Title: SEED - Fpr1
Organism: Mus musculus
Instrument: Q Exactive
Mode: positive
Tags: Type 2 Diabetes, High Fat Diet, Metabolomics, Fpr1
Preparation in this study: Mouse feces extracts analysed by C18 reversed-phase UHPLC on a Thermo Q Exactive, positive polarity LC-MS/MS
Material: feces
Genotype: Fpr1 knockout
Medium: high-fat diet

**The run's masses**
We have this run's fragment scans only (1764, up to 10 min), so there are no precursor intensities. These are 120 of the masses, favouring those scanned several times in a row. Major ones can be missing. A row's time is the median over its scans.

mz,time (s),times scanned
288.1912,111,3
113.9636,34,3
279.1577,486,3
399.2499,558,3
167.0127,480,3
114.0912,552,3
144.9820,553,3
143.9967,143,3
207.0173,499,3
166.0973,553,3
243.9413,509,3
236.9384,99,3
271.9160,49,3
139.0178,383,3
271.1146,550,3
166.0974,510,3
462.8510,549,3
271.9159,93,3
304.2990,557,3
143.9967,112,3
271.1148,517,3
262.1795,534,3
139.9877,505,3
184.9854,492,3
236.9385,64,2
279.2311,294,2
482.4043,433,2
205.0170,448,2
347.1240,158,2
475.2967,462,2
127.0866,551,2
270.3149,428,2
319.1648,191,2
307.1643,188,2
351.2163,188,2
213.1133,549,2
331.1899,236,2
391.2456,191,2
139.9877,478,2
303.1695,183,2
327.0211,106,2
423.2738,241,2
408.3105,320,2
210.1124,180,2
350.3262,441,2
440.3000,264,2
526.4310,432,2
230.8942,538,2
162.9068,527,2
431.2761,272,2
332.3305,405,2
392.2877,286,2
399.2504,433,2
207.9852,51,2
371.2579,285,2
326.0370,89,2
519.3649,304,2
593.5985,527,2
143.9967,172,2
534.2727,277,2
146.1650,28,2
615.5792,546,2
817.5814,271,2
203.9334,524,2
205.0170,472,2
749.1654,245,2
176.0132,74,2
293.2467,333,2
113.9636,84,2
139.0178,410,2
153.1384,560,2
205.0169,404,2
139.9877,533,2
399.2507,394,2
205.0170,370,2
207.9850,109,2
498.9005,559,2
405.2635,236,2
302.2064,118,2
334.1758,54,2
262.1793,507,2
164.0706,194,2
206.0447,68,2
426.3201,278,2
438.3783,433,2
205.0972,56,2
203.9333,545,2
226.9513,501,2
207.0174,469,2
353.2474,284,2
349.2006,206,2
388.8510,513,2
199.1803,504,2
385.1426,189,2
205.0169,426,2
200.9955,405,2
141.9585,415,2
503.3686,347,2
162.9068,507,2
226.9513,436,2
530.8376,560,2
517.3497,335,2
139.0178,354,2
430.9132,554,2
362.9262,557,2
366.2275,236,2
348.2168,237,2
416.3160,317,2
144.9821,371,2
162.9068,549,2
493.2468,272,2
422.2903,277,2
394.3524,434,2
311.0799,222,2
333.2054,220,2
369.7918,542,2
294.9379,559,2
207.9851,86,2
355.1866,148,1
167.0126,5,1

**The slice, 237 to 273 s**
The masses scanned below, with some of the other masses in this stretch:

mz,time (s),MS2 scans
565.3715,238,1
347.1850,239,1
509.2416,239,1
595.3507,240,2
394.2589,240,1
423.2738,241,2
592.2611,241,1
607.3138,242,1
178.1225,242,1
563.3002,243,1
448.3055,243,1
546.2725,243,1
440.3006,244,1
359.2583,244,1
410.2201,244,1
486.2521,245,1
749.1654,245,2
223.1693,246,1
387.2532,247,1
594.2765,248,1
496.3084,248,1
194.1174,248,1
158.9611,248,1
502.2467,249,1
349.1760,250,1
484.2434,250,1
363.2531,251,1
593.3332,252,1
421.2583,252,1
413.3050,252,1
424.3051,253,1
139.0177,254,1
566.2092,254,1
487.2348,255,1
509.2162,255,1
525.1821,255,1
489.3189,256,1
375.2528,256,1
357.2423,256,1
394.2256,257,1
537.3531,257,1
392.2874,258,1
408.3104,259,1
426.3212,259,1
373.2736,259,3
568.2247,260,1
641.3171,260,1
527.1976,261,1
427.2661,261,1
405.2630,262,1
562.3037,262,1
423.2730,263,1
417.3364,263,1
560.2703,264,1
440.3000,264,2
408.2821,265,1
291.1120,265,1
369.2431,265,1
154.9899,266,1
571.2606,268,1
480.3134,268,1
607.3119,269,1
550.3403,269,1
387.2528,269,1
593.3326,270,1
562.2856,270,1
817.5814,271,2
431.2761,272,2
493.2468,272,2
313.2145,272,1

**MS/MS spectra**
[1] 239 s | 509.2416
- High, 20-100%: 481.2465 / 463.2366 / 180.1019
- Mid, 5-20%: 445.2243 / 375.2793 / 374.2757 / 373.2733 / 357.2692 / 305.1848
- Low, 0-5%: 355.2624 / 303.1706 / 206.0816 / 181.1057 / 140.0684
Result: Losses from the precursor: CO to 481.2465, CH2O2 to 463.2366.

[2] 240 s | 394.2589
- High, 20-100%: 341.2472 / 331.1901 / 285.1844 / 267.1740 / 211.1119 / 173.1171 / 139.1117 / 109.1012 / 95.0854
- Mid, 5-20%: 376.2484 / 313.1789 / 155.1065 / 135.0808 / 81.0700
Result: Ion formula C22H36NO5+; adduct and structure open. This scan alone may not settle the call. Confidence 0.95.
Peak assignments:
81.0700: C6H9+
95.0854: C7H11+
109.1012: C8H13+
135.0808: C9H11O+
139.1117: C9H15O+
155.1065: C9H15O2+
173.1171: C9H17O3+
211.1119: C15H15O+
267.1740: C19H23O+
285.1844: C19H25O2+
313.1789: C20H25O3+
331.1901: C20H27O4+
376.2484: C22H34NO4+ (loss of H2O)

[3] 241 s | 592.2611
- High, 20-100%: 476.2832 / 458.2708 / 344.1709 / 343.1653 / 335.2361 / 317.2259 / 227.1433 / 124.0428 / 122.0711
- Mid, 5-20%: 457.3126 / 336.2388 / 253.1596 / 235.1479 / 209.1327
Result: Ion formula probably C26H42NO14+. This spectrum alone may not be enough to confirm it. Confidence 0.58.
Peak assignments:
209.1327: C16H17+
227.1433: C16H19O+
235.1479: C18H19+
253.1596: C18H21O+
317.2259: C24H29+
335.2361: C24H31O+
344.1709: C16H26NO7+
476.2832: C23H42NO9+

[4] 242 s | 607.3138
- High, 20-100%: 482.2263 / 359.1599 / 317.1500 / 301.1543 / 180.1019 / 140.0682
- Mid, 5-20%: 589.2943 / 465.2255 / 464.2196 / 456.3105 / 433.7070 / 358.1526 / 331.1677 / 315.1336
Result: Ion C33H43N4O7+, likely [M+H]+ of C33H42N4O7; structure open. This scan alone may not settle the call. Confidence 0.85.
Peak assignments:
180.1019: C10H14NO2+
301.1543: C17H21N2O3+
315.1336: C17H19N2O4+
317.1500: C17H21N2O4+
359.1599: C19H23N2O5+
482.2263: C26H32N3O6+

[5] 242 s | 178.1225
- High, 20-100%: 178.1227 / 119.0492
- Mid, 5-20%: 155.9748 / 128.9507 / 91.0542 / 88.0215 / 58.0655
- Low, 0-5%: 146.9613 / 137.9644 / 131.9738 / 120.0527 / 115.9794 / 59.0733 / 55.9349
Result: Ion formula C11H16NO+; adduct and structure open. This scan alone may not settle the call. Confidence 0.98.
Peak assignments:
58.0655: C3H8N+
91.0542: C7H7+ (loss of C4H9NO)
119.0492: C8H7O+ (loss of C3H9N)
178.1227: C11H16NO+ precursor
Candidates for C11H16NO [M]+, with the chance of each:
(2-formylphenyl)methyl-trimethylazanium, C[N+](C)(C)Cc1ccccc1C=O, p=25%
trimethyl(phenacyl)azanium, C[N+](C)(C)CC(=O)c1ccccc1, p=15%
(3-formylphenyl)methyl-trimethylazanium, C[N+](C)(C)Cc1cccc(C=O)c1, p=9%
(4-formylphenyl)methyl-trimethylazanium, C[N+](C)(C)Cc1ccc(C=O)cc1, p=6%
none of these, p=45%

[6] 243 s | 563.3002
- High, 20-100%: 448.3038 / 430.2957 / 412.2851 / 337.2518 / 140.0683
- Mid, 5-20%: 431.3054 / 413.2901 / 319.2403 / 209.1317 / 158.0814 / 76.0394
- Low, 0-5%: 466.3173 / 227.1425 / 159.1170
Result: Ion formula C26H47N2O9S+; adduct and structure open.

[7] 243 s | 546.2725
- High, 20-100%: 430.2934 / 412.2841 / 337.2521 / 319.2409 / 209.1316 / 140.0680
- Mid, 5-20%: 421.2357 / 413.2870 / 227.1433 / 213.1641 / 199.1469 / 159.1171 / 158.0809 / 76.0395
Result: Ion formula C26H44NO9S+; adduct and structure open. Confidence 0.98.
Peak assignments:
76.0395: C2H6NO2+
158.0809: C7H12NO3+
159.1171: C12H15+
209.1316: C16H17+
213.1641: C16H21+
227.1433: C16H19O+
319.2409: C24H31+
337.2521: C24H33O+

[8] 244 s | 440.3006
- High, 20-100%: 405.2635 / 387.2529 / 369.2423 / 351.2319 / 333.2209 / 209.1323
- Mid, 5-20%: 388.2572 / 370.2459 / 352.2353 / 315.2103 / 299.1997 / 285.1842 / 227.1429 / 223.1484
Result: Ion C24H42NO6+, likely [M+NH4]+ of C24H38O6; structure open. Confidence 0.90.
Peak assignments:
209.1323: C16H17+
223.1484: C17H19+
227.1429: C16H19O+
351.2319: C24H31O2+
369.2423: C24H33O3+
387.2529: C24H35O4+ (loss of 2 H2O + NH3)
405.2635: C24H37O5+ (loss of H2O + NH3)
Candidates for C24H38O6 [M+NH4]+, with the chance of each:
CC(CCC(=O)O)C1CCC2C3C(=O)C(O)C4CC(O)CCC4(C)C3CC(O)C12C, p=15%
CC(CCC(=O)O)C1CCC2C3C(O)CC4CC(O)CCC4(C)C3C(=O)C(O)C12C, p=11%
CC(CCC(=O)O)C1CCC2C3C(O)CC4CC(=O)C(O)CC4(C)C3CC(O)C12C, p=5%
none of these, p=69%

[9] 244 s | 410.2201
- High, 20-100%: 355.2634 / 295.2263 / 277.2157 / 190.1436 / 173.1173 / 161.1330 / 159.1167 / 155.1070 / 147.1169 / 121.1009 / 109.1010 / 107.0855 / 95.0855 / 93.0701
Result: Ion formula C18H36NO7S+; adduct and structure open. Confidence 0.90.
Peak assignments:
93.0701: C7H9+
95.0855: C7H11+
107.0855: C8H11+
109.1010: C8H13+
121.1009: C9H13+
147.1169: C11H15+
155.1070: C9H15O2+
159.1167: C12H15+
161.1330: C12H17+
173.1173: C9H17O3+
190.1436: C9H20NO3+

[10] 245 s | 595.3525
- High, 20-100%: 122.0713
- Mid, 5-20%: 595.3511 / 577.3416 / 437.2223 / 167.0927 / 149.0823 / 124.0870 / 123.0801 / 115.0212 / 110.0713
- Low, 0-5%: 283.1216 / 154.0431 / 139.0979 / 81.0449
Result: Losses from the precursor: H2O to 577.3416. Fragments with one fitting formula: 167.0927 C7H11N4O+, 149.0823 C7H9N4+, 124.0870 C6H10N3+, 122.0713 C6H8N3+, 110.0713 C5H8N3+. Tentative formulas, best first: C30H51N4O6S+, score 0.11.

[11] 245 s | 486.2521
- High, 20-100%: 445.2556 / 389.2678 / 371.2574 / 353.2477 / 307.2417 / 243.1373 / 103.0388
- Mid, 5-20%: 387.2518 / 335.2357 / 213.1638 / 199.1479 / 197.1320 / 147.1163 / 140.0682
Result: Ion C24H40NO7S+, likely [M+NH4]+ of C24H36O7S; structure open.

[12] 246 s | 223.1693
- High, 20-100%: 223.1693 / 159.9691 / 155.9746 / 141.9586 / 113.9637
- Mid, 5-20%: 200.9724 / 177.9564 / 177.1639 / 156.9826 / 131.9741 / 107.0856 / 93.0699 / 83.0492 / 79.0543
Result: Ion formula C14H23O2+; adduct and structure open. This scan alone may not settle the call.

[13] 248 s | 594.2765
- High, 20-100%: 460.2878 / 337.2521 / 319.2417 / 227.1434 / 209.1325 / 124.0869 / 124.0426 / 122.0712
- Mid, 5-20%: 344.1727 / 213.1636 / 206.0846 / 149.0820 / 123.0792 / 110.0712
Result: Fragments with one fitting formula: 149.0820 C7H9N4+, 124.0869 C6H10N3+, 122.0712 C6H8N3+, 110.0712 C5H8N3+.

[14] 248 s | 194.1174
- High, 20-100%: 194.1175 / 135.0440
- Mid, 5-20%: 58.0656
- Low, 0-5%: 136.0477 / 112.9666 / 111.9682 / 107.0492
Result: Tentatively (4-carboxyphenyl)methyl-trimethylazanium, C[N+](C)(C)Cc1ccc(C(=O)O)cc1 (C11H16NO2, [M]+). Confidence 0.58.
Peak assignments:
58.0656: C3H8N+
107.0492: C7H7O+ (loss of C4H9NO)
135.0440: C8H7O2+ (loss of C3H9N)
194.1175: C11H16NO2+ precursor
Candidates for C11H16NO2 [M]+, with the chance of each:
(4-carboxyphenyl)methyl-trimethylazanium, C[N+](C)(C)Cc1ccc(C(=O)O)cc1, p=58%
(3-carboxyphenyl)methyl-trimethylazanium, C[N+](C)(C)Cc1cccc(C(=O)O)c1, p=6%
none of these, p=36%

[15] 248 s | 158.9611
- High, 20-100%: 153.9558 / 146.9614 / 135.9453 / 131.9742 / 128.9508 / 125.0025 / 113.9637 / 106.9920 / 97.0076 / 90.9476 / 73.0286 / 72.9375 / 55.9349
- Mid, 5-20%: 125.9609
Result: Reads as inorganic or metal-containing ion. Confidence 0.80.

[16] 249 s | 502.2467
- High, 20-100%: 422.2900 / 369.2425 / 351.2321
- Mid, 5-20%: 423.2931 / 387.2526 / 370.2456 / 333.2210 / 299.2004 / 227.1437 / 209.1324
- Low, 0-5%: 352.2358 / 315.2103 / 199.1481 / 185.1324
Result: Ion formula C24H40NO8S+; adduct and structure open.

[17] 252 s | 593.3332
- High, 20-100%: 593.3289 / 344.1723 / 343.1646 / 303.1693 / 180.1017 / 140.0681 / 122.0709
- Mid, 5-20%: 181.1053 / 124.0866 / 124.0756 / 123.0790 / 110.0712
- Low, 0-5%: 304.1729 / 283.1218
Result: [M+H]+ of C33H44N4O6; a weak lead is Urobilinogen, CCC1=C(C)C(Cc2[nH]c(Cc3[nH]c(CC4NC(=O)C(C)=C4CC)c(C)c3CCC(=O)O)c(CCC(=O)O)c2C)NC1=O or something close to it. Confidence 0.53. Likely class: Tetrapyrroles and derivatives.
Peak assignments:
110.0712: C5H8N3+
122.0709: C6H8N3+
124.0866: C6H10N3+
180.1017: C10H14NO2+
283.1218: C20H15N2+
303.1693: C17H23N2O3+
343.1646: C19H23N2O4+
344.1723: C19H24N2O4+•
593.3289: C33H45N4O6+ precursor
Candidates for C33H44N4O6 [M+H]+, with the chance of each:
Urobilinogen, CCC1=C(C)C(Cc2[nH]c(Cc3[nH]c(CC4NC(=O)C(C)=C4CC)c(C)c3CCC(=O)O)c(CCC(=O)O)c2C)NC1=O, p=11%
none of these, p=89%

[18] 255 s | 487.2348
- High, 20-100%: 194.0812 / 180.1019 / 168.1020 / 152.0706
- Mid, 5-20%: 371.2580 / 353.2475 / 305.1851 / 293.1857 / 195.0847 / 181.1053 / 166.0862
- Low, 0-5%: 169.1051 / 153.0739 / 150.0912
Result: Ion formula probably C24H39O8S+. This scan alone may not settle the call. Some main peaks are unassigned, so the spectrum may be mixed.

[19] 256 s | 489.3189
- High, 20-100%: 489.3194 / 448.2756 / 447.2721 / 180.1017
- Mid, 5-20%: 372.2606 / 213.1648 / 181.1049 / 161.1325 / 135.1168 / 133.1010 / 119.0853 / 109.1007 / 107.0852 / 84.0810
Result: Ion formula probably C27H46NaO6+. Confidence 0.55.
Peak assignments:
107.0852: C8H11+
109.1007: C8H13+
119.0853: C9H11+
133.1010: C10H13+
135.1168: C10H15+
161.1325: C12H17+
447.2721: C24H40NaO6+ (loss of C3H6)
489.3194: C27H46NaO6+ precursor

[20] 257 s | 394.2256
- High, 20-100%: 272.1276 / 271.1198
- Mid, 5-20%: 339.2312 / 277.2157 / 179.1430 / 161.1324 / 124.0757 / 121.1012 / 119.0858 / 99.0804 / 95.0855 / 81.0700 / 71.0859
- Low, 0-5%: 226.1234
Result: Fragments with one fitting formula: 161.1324 C12H17+, 124.0757 C7H10NO+, 121.1012 C9H13+, 119.0858 C9H11+, 99.0804 C6H11O+, 95.0855 C7H11+, 81.0700 C6H9+, 71.0859 C5H11+. Tentative formulas, best first: C21H33ClN3O2+, score 0.15.

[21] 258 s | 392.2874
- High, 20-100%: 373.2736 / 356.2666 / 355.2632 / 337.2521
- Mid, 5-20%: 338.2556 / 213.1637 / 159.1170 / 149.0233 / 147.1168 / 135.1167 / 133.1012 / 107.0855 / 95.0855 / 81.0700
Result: Likely 12-Ketolithocholic acid, CC(CCC(=O)O)C1CCC2C3CCC4CC(O)CCC4(C)C3CC(=O)C12C or a close isomer (C24H38O4, [M+H]+). The selected precursor is its M+1 isotope peak. Confidence 0.78.

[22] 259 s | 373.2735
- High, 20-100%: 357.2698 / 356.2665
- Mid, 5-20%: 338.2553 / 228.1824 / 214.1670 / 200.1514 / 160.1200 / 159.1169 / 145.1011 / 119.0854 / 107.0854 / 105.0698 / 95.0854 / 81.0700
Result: Ion formula probably C24H37O3+. May be an in-source fragment. Some main peaks are unassigned, so the spectrum may be mixed.

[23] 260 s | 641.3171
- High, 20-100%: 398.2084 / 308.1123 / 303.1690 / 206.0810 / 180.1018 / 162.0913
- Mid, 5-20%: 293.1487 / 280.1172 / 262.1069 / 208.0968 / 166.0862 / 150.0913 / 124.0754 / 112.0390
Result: Ion formula probably C33H45N4O9+. Another ion of the same compound would help confirm this. Confidence 0.55.
Peak assignments:
112.0390: C5H6NO2+
124.0754: C7H10NO+
150.0913: C9H12NO+
162.0913: C10H12NO+
166.0862: C9H12NO2+
180.1018: C10H14NO2+
206.0810: C11H12NO3+
208.0968: C11H14NO3+
262.1069: C14H16NO4+
280.1172: C14H18NO5+
293.1487: C15H21N2O4+
303.1690: C17H23N2O3+
308.1123: C15H18NO6+
398.2084: C22H28N3O4+

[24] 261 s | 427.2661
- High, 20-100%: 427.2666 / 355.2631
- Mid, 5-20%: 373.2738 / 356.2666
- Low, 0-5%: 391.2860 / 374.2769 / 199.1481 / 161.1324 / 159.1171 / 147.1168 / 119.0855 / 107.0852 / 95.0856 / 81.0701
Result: Ion formula C21H40NaO7+; adduct and structure open. Another ion of the same compound would help confirm this.

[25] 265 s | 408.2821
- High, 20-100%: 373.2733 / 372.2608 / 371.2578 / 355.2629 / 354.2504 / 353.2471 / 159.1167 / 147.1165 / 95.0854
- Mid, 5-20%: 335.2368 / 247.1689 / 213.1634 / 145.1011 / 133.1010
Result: Ion formula C24H39O5+; adduct and structure open. The selected precursor is its M+1 isotope peak. Confidence 0.96.

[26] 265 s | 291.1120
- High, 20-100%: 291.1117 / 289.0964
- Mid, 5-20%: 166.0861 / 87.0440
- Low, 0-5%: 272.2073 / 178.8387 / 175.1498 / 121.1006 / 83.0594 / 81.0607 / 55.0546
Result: Tentative formulas, best first: C18H15N2O2+, score 0.65. Top candidate: [M+H]+ of C18H14N2O2. Under C18H15N2O2+: peaks explained: 87.0440 C4H7O2+, 55.0546 C4H7+.

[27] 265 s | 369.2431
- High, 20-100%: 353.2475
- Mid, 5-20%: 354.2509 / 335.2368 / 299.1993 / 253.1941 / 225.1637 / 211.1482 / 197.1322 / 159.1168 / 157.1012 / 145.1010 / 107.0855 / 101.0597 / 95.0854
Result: Ion formula C24H33O3+; adduct and structure open. May be an in-source fragment.

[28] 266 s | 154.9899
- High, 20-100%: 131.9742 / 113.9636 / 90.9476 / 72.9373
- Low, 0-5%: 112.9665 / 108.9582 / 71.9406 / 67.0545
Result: Reads as inorganic or metal-containing ion. Confidence 0.80.

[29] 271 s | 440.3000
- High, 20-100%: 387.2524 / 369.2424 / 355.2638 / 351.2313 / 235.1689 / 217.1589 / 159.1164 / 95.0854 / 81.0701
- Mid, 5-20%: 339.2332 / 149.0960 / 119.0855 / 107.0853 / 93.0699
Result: Ion C24H42NO6+, likely [M+NH4]+ of C24H38O6; structure open. This scan alone may not settle the call. Confidence 0.90.
Peak assignments:
81.0701: C6H9+
93.0699: C7H9+
95.0854: C7H11+
107.0853: C8H11+
119.0855: C9H11+
149.0960: C10H13O+
159.1164: C12H15+
217.1589: C15H21O+
235.1689: C15H23O2+
339.2332: C23H31O2+
351.2313: C24H31O2+
369.2424: C24H33O3+
387.2524: C24H35O4+ (loss of 2 H2O + NH3)
Candidates for C24H38O6 [M+NH4]+, with the chance of each:
CC(CCC(=O)O)C1CCC2C3C(O)CC4CC(O)CCC4(C)C3C(=O)C(O)C12C, p=8%
CC(CCC(=O)O)C1CCC2C3C(O)CC4CC(O)CCC4(C)C3CC(=O)OC12C, p=6%
CC(CCC(=O)O)C1CCC2C3C(O)C(=O)C4CC(O)CCC4(C)C3CC(O)C12C, p=3%
CC(CC(O)C(=O)O)C1CCC2C3C(O)CC4CC(=O)CCC4(C)C3CC(O)C12C (in silico), p=3%
CC(CCC(=O)O)C1CCC2C3C(O)CC4CC(O)CCC4(C)C3(O)CC(=O)C12C, p=3%
none of these, p=77%

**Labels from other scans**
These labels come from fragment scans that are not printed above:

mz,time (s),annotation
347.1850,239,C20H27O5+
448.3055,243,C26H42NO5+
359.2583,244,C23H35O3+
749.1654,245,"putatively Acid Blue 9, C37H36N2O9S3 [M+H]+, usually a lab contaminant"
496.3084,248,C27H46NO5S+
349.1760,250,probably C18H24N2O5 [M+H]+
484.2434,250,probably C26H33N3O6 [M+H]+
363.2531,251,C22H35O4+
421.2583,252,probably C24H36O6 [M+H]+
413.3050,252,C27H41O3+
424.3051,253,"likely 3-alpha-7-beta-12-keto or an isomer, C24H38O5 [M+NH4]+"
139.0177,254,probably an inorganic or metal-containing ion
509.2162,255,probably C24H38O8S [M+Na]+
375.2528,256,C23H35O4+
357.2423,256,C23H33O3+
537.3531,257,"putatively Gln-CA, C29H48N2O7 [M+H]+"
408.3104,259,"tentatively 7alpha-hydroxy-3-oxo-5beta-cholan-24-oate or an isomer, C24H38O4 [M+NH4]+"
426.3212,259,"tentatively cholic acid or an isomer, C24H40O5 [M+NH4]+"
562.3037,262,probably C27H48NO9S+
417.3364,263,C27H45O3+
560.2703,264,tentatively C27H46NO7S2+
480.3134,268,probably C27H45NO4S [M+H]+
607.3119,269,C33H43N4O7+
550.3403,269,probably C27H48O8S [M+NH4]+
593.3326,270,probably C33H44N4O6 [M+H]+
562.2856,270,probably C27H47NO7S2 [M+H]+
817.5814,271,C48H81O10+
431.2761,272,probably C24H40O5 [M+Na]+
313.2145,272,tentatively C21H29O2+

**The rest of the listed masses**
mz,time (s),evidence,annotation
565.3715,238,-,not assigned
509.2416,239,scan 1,not assigned
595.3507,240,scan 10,not assigned
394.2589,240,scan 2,probably C22H36NO5+
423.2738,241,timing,probably [M+H]+ of the molecule that gives 440.3006 (C24H38O6)
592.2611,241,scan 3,tentatively C26H42NO14+
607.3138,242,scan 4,probably C33H42N4O7 [M+H]+
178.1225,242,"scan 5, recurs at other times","probably C11H16NO+ (perhaps background, or a peak's tail)"
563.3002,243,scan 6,probably C26H47N2O9S+
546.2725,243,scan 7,C26H44NO9S+
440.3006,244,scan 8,probably C24H38O6 [M+NH4]+
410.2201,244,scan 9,C18H36NO7S+
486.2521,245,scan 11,probably C24H36O7S [M+NH4]+
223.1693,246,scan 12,probably C14H23O2+
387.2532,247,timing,probably [M+H-2H2O]+ of the molecule that gives 440.3006 (C24H38O6)
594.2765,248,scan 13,not assigned
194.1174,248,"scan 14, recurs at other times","tentatively (4-carboxyphenyl)methyl-trimethylazanium, C11H16NO2 [M]+, usually a lab contaminant (perhaps background, or a peak's tail)"
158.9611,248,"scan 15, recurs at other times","probably an inorganic or metal-containing ion (perhaps background, or a peak's tail)"
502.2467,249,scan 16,probably C24H40NO8S+
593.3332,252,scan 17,"tentatively Urobilinogen or an isomer, C33H44N4O6 [M+H]+"
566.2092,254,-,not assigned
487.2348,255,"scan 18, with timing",probably [M+H]+ of the molecule that gives 509.2162 (C24H38O8S)
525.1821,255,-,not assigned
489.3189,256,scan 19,tentatively C27H46NaO6+
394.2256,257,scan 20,not assigned
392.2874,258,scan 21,perhaps an isotope peak of C24H39O4+
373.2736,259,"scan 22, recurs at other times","tentatively C24H37O3+ (the spectrum may be mixed) (perhaps background, or a peak's tail)"
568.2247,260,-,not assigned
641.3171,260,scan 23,tentatively C33H45N4O9+
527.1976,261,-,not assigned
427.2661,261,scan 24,probably C21H40NaO7+
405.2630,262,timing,probably [M+H-H2O]+ of the molecule that gives 440.3000 (C24H38O6)
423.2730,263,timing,probably [M+H]+ of the molecule that gives 440.3000 (C24H38O6)
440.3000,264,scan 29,probably C24H38O6 [M+NH4]+
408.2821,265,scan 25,perhaps an isotope peak of C24H39O5+
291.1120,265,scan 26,not assigned
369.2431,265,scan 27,probably C24H33O3+
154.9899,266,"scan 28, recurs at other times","probably an inorganic or metal-containing ion (perhaps background, or a peak's tail)"
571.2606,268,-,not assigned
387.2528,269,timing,probably [M+H-2H2O]+ of the molecule that gives 440.3000 (C24H38O6)
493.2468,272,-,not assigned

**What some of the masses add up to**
- At 244 s, 3 masses probably come from one molecule, C24H38O6: 440.3006 [M+NH4]+, 423.2738 [M+H]+ and 387.2532 [M+H-2H2O]+.
- At 255 s, 2 masses probably come from one molecule, C24H38O8S: 509.2162 [M+Na]+ and 487.2348 [M+H]+.
- At 264 s, 4 masses probably come from one molecule, C24H38O6: 440.3000 [M+NH4]+, 423.2730 [M+H]+, 405.2630 [M+H-H2O]+ and 387.2528 [M+H-2H2O]+.